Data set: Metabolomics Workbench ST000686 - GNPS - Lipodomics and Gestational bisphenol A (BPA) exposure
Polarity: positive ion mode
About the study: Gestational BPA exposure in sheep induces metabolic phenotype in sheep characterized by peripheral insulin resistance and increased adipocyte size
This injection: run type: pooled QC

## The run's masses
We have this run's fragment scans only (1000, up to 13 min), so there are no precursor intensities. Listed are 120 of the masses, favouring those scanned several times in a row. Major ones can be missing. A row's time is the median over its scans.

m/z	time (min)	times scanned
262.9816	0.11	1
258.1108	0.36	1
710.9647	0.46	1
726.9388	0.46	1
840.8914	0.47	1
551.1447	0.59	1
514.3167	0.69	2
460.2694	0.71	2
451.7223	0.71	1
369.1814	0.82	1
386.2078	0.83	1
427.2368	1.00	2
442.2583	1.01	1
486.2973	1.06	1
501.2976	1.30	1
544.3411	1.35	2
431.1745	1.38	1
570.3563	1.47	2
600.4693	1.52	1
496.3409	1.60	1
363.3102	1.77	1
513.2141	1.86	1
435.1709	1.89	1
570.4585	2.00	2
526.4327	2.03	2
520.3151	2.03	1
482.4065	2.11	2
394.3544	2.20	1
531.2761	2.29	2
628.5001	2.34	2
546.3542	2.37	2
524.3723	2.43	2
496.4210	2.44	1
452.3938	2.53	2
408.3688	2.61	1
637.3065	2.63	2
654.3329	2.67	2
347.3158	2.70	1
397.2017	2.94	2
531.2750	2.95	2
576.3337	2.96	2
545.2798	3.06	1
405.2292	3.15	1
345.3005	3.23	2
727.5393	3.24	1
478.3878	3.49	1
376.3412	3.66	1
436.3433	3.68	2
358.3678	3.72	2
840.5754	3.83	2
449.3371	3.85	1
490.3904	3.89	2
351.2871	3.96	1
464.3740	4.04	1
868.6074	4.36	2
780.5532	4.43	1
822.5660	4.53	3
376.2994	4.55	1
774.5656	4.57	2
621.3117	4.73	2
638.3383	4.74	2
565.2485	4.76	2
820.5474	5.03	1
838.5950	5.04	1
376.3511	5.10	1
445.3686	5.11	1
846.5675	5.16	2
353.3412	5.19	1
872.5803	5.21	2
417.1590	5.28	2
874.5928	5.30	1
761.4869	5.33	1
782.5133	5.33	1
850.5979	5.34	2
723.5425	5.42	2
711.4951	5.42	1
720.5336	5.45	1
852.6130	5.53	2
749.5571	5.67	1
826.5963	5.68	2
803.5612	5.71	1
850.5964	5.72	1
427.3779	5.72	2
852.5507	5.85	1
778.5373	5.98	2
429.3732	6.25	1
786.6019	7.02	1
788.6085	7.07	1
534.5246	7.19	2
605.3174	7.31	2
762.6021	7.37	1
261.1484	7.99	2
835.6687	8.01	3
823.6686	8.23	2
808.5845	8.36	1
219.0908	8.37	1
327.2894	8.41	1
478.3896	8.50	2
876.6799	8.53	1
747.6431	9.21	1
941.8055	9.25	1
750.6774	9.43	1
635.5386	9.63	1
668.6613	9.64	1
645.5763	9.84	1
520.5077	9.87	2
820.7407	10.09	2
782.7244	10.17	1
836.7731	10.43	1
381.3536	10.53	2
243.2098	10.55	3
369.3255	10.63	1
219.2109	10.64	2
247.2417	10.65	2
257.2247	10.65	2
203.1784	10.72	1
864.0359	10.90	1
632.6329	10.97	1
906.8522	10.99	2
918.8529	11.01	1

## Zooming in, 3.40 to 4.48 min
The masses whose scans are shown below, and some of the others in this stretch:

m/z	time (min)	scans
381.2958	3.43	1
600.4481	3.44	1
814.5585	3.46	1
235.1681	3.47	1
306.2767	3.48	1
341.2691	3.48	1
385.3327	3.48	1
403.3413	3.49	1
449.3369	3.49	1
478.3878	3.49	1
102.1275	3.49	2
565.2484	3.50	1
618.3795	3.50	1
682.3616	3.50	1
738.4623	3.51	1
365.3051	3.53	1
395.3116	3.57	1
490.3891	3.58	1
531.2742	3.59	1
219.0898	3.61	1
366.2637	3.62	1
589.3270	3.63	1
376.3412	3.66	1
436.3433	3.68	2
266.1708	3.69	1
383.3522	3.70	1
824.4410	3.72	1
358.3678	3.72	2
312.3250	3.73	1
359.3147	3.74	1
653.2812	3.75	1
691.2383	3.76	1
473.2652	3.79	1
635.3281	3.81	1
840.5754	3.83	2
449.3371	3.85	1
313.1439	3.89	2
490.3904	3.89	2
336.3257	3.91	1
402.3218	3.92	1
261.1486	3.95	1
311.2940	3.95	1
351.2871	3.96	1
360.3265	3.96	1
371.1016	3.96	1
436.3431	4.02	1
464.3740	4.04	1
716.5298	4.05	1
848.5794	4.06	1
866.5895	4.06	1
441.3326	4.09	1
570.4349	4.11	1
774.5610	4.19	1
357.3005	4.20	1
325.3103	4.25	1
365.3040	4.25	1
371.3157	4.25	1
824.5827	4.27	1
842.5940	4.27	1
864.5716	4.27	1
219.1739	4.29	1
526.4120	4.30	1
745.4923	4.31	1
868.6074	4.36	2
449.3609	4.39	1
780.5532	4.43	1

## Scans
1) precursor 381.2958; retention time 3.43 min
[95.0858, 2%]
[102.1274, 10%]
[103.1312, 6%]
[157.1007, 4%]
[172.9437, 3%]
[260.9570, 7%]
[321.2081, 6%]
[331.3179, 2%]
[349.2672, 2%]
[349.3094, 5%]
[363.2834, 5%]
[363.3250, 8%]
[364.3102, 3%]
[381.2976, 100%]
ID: Tentative composition C21H42NaO4+. Another ion of the same compound would help confirm this.

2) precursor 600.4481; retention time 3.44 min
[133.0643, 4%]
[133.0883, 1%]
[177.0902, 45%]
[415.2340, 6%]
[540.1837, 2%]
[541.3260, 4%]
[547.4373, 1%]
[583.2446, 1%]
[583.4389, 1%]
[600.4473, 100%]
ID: Candidate ion formulas, none certain: C33H62NO8+ 0.26.

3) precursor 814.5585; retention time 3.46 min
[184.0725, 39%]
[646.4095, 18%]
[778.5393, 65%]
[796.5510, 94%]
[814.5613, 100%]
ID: Tentatively the lipid PC O-36:5;O3 (C44H80NO10P, [M+H]+).
Annotated peaks:
184.0725 = C5H15NO4P+
646.4095 = C33H61NO9P+ (loss of C11H20O)
778.5393 = C44H77NO8P+ (loss of 2 H2O)
796.5510 = C44H79NO9P+ (loss of H2O)
814.5613 = C44H81NO10P+ precursor

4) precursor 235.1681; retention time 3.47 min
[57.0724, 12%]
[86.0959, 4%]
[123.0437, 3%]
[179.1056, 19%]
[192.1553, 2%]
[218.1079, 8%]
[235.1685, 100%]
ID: Mass differences fit C4H8 to 179.1056. Small ions: 86.0959 C5H12N+.

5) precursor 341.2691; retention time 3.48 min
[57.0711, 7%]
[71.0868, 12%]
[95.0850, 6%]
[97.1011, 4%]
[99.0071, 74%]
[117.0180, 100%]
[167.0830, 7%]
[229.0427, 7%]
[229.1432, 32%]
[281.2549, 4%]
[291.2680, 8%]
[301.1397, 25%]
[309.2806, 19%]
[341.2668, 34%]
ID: Likely Bis(2-ethylhexyl), CCCCC(CC)COC(=O)C=CC(=O)OCC(CC)CCCC (C20H36O4, [M+H]+). Likely class: Fatty Acyls.
Annotated peaks:
57.0711 = C4H9+
71.0868 = C5H11+
95.0850 = C7H11+
97.1011 = C7H13+
99.0071 = C4H3O3+
117.0180 = C4H5O4+
229.1432 = C12H21O4+ (loss of C8H16)
341.2668 = C20H37O4+ precursor
Chance of each structure for C20H36O4 [M+H]+:
Bis(2-ethylhexyl), CCCCC(CC)COC(=O)C=CC(=O)OCC(CC)CCCC 0.76
other 0.24

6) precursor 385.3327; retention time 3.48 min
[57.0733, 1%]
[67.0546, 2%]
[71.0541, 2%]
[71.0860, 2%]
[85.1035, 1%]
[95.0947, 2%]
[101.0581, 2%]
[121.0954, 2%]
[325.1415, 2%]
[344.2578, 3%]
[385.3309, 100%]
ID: Composition C23H45O4+; not identified further. Another ion of the same compound would help confirm this.

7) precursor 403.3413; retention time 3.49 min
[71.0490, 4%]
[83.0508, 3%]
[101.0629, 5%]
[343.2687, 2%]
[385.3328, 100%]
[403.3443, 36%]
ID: Tentatively [3-hydroxy-2,2-bis(hydroxymethyl)propyl] octadecanoate, CCCCCCCCCCCCCCCCCC(=O)OCC(CO)(CO)CO or a related isomer (C23H46O5, [M+H]+). Likely class: Fatty Acyls.
Annotated peaks:
385.3328 = C23H45O4+ (loss of H2O)
403.3443 = C23H47O5+ precursor
Chance of each structure for C23H46O5 [M+H]+:
[3-hydroxy-2,2-bis(hydroxymethyl)propyl] octadecanoate, CCCCCCCCCCCCCCCCCC(=O)OCC(CO)(CO)CO 0.22
CC(CCC(C(=O)OCC(CO)(CO)CO)C(C)CC(C)(C)C)CC(C)(C)C 0.06
other 0.72

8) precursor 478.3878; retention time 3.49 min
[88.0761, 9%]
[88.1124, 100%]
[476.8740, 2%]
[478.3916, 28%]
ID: Tentative composition C29H52NO4+. This scan alone may not settle the call.
Annotated peaks:
88.0761 = C4H10NO+
88.1124 = C5H14N+
478.3916 = C29H52NO4+ precursor

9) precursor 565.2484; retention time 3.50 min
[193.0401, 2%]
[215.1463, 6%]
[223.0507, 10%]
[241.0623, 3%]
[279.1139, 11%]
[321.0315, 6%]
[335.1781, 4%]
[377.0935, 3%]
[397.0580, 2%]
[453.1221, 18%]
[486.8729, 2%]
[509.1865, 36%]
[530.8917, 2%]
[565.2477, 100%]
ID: Tentative composition C29H43O7P2+.
Annotated peaks:
241.0623 = C11H14O4P+
377.0935 = C15H23O7P2+ (loss of C14H20)
397.0580 = C17H19O7P2+ (loss of C12H24)
453.1221 = C21H27O7P2+ (loss of C8H16)
509.1865 = C25H35O7P2+ (loss of C4H8)
565.2477 = C29H43O7P2+ precursor

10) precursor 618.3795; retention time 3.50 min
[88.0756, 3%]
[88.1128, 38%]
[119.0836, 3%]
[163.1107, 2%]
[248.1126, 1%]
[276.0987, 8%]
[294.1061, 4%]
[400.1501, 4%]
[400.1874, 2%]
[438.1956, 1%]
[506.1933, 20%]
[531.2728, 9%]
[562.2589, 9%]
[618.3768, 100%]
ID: Small ions: 88.1128 C5H14N+, 88.0756 C4H10NO+.

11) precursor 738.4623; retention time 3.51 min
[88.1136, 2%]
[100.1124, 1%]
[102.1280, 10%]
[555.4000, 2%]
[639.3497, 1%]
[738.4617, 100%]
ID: Candidate ion formulas, none certain: C36H68NO14+ 0.09. Small ions: 102.1280 C6H16N+, 100.1124 C6H14N+.

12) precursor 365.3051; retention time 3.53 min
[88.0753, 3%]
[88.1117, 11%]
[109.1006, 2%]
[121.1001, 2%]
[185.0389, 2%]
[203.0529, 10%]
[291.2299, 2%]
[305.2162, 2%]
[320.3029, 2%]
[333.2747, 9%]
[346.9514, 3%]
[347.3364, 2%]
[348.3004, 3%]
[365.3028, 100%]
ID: Small ions: 88.1117 C5H14N+, 88.0753 C4H10NO+.

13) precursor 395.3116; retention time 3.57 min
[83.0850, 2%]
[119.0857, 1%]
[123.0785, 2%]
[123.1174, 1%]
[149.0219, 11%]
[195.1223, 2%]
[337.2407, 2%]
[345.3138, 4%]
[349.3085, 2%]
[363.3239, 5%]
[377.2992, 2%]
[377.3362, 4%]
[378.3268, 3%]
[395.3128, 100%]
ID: Mass differences fit H2O to 377.2992. Small ions: 123.1174 C9H15+, 119.0857 C9H11+, 83.0850 C6H11+.

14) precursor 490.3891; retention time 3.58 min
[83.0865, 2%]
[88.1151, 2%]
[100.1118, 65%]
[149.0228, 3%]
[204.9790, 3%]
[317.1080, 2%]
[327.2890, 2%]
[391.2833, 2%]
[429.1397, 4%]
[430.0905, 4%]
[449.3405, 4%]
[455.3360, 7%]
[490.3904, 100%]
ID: Tentative composition C30H52NO4+. Likely class: Steroids and steroid derivatives.
Annotated peaks:
100.1118 = C6H14N+
490.3904 = C30H52NO4+ precursor

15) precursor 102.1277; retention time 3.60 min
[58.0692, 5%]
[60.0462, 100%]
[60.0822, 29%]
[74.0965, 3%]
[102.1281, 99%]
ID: Tentative composition C6H16N+.

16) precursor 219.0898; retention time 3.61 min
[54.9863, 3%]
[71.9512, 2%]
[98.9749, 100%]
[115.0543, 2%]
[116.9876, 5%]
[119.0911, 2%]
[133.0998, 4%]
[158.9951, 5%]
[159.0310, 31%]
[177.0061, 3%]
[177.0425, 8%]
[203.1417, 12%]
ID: Likely metal adduct ion.

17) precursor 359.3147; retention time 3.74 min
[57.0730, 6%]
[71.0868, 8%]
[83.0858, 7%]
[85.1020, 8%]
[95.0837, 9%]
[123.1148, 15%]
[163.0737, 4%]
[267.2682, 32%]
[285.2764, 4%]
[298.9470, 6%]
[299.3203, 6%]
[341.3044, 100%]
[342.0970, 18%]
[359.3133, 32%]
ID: [M+H]+ of C21H42O4. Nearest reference: MG 18:0; the fit is partial. (monoacylglycerol).
Annotated peaks:
71.0868 = C5H11+
83.0858 = C6H11+
85.1020 = C6H13+
267.2682 = C18H35O+ (loss of C3H8O3)
285.2764 = C18H37O2+ (loss of C3H6O2)
341.3044 = C21H41O3+ (loss of H2O)
359.3133 = C21H43O4+ precursor

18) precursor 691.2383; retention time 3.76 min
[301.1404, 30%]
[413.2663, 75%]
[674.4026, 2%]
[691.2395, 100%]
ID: Candidate ion formulas, none certain: C37H39O13+ 0.11.

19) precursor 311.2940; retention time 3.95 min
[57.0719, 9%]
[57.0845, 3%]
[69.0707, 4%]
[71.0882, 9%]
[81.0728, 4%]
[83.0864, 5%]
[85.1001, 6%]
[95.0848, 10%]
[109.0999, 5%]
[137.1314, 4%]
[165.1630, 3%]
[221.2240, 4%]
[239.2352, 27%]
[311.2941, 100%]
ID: Composition C20H39O2+; not identified further.
Annotated peaks:
69.0707 = C5H9+
83.0864 = C6H11+
85.1001 = C6H13+
95.0848 = C7H11+
109.0999 = C8H13+
137.1314 = C10H17+ (loss of C10H22O2)
165.1630 = C12H21+ (loss of C8H18O2)
239.2352 = C16H31O+ (loss of C4H8O)
311.2941 = C20H39O2+ precursor

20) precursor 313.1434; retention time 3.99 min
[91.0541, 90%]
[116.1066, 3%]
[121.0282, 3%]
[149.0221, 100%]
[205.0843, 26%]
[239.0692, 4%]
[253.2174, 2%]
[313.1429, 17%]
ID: Composition C19H21O4+; not identified further. Likely class: Benzene and substituted derivatives.
Annotated peaks:
91.0541 = C7H7+
149.0221 = C8H5O3+ (loss of C11H16O)
205.0843 = C12H13O3+ (loss of C7H8O)
239.0692 = C15H11O3+ (loss of C4H10O)
313.1429 = C19H21O4+ precursor

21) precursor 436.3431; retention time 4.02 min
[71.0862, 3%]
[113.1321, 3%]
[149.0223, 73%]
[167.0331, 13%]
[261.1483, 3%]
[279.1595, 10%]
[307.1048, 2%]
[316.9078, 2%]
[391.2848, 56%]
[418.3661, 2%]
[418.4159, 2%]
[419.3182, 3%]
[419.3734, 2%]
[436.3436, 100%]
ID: Ion C26H46NO4+, likely [M+NH4]+ of C26H42O4; structure open. Likely class: Benzene and substituted derivatives.
Annotated peaks:
149.0223 = C8H5O3+
167.0331 = C8H7O4+
279.1595 = C16H23O4+ (loss of C10H23N)
391.2848 = C24H39O4+ (loss of C2H7N)
436.3436 = C26H46NO4+ precursor

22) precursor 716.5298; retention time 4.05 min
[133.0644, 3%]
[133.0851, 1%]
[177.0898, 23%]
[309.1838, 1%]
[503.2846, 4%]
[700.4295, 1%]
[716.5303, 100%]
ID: Candidate ion formulas, none certain: C39H74NO10+ 0.17.

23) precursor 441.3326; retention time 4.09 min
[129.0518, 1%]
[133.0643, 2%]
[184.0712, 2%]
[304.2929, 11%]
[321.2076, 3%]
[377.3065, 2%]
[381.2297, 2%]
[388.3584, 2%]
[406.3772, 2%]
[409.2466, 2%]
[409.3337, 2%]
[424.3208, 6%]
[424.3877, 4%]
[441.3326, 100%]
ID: Unassigned.

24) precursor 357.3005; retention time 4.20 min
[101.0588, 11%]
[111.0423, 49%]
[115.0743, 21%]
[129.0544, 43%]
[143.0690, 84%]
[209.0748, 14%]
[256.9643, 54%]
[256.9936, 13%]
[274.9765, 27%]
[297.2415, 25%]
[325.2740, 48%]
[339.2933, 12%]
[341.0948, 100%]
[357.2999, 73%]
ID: Tentative composition C21H41O4+.

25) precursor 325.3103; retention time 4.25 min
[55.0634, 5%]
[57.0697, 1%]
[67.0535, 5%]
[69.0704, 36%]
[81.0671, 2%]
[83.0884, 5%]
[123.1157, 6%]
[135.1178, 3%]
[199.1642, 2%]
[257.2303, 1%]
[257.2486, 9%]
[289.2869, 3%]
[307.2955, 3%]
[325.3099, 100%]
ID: Composition C21H41O2+; not identified further.
Annotated peaks:
67.0535 = C5H7+
69.0704 = C5H9+
123.1157 = C9H15+
135.1178 = C10H15+
257.2486 = C16H33O2+ (loss of C5H8)
289.2869 = C21H37+ (loss of 2 H2O)
325.3099 = C21H41O2+ precursor
Chance of each structure for C21H40O2 [M+H]+:
5-methyl-5-(4,8,12-trimethyltridecyl)oxolan-2-one, CC(C)CCCC(C)CCCC(C)CCCC1(C)CCC(=O)O1 0.08
other 0.92

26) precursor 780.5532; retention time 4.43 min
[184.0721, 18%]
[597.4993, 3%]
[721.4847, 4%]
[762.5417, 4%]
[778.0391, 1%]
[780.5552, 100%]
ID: Ion C44H79NO8P+, likely [M+H]+ of C44H78NO8P; structure open. Likely class: Glycerophospholipids.
Annotated peaks:
184.0721 = C5H15NO4P+
721.4847 = C41H70O8P+ (loss of C3H9N)
762.5417 = C44H77NO7P+ (loss of H2O)
780.5552 = C44H79NO8P+ precursor

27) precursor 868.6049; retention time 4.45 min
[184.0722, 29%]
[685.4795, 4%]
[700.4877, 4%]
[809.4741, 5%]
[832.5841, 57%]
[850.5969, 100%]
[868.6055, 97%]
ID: Mass differences fit H2O to 850.5969, 2 H2O to 832.5841.

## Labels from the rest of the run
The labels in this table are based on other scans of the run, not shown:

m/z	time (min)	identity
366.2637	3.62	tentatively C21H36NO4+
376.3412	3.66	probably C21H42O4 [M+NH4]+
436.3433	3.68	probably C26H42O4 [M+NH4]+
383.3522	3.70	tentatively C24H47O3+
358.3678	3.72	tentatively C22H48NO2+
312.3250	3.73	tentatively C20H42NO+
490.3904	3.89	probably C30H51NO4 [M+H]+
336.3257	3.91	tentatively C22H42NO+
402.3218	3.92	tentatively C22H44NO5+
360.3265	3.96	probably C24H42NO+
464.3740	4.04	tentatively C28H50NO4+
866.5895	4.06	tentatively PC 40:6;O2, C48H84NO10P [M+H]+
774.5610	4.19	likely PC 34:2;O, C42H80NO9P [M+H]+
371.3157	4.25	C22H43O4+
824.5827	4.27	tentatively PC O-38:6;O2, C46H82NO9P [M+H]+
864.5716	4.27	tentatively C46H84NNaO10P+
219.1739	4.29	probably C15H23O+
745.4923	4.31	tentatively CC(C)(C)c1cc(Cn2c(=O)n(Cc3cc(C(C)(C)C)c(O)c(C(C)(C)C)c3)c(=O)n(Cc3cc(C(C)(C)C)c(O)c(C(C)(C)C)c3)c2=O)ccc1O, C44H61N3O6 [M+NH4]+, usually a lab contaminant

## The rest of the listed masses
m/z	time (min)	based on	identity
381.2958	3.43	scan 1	tentatively C21H42NaO4+
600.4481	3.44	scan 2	unknown
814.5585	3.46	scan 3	tentatively PC O-36:5;O3, C44H80NO10P [M+H]+
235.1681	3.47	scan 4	unknown
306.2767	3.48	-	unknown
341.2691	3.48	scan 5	likely Bis(2-ethylhexyl), C20H36O4 [M+H]+, usually a lab contaminant
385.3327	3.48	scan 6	probably C23H45O4+
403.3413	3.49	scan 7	tentatively [3-hydroxy-2,2-bis(hydroxymethyl)propyl] octadecanoate or an isomer, C23H46O5 [M+H]+, usually a lab contaminant
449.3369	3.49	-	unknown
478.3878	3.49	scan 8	tentatively C29H52NO4+
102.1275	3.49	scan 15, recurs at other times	tentatively C6H16N+ (perhaps background, or a peak's tail)
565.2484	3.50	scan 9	tentatively C29H43O7P2+
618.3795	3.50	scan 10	unknown
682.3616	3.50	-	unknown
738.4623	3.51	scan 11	unknown
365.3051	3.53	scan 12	unknown
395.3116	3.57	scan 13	unknown
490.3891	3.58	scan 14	tentatively C30H52NO4+
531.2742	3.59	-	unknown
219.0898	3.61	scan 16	probably a metal adduct ion
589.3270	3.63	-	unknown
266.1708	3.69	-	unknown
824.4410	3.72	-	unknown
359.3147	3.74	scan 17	tentatively MG 18:0 or an isomer, C21H42O4 [M+H]+
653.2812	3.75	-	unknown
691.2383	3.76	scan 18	unknown
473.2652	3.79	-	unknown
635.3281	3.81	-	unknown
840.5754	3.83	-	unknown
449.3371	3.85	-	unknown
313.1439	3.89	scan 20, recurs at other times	C19H21O4+ (perhaps background, or a peak's tail)
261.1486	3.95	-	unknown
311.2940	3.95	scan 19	C20H39O2+
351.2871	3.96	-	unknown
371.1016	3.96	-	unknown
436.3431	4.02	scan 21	probably C26H42O4 [M+NH4]+
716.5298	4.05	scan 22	unknown
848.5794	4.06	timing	probably [M+H-H2O]+ of the molecule that gives 866.5895 (tentatively PC 40:6;O2)
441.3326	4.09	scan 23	unknown
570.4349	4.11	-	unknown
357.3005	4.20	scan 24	tentatively C21H41O4+
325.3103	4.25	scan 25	C21H41O2+
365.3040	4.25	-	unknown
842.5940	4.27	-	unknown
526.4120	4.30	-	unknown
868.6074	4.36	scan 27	unknown
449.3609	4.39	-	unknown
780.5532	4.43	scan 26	probably C44H78NO8P [M+H]+

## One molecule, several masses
- At 4.06 min, 2 masses probably come from one molecule, tentatively PC 40:6;O2 (C48H84NO10P): 866.5895 [M+H]+ and 848.5794 [M+H-H2O]+.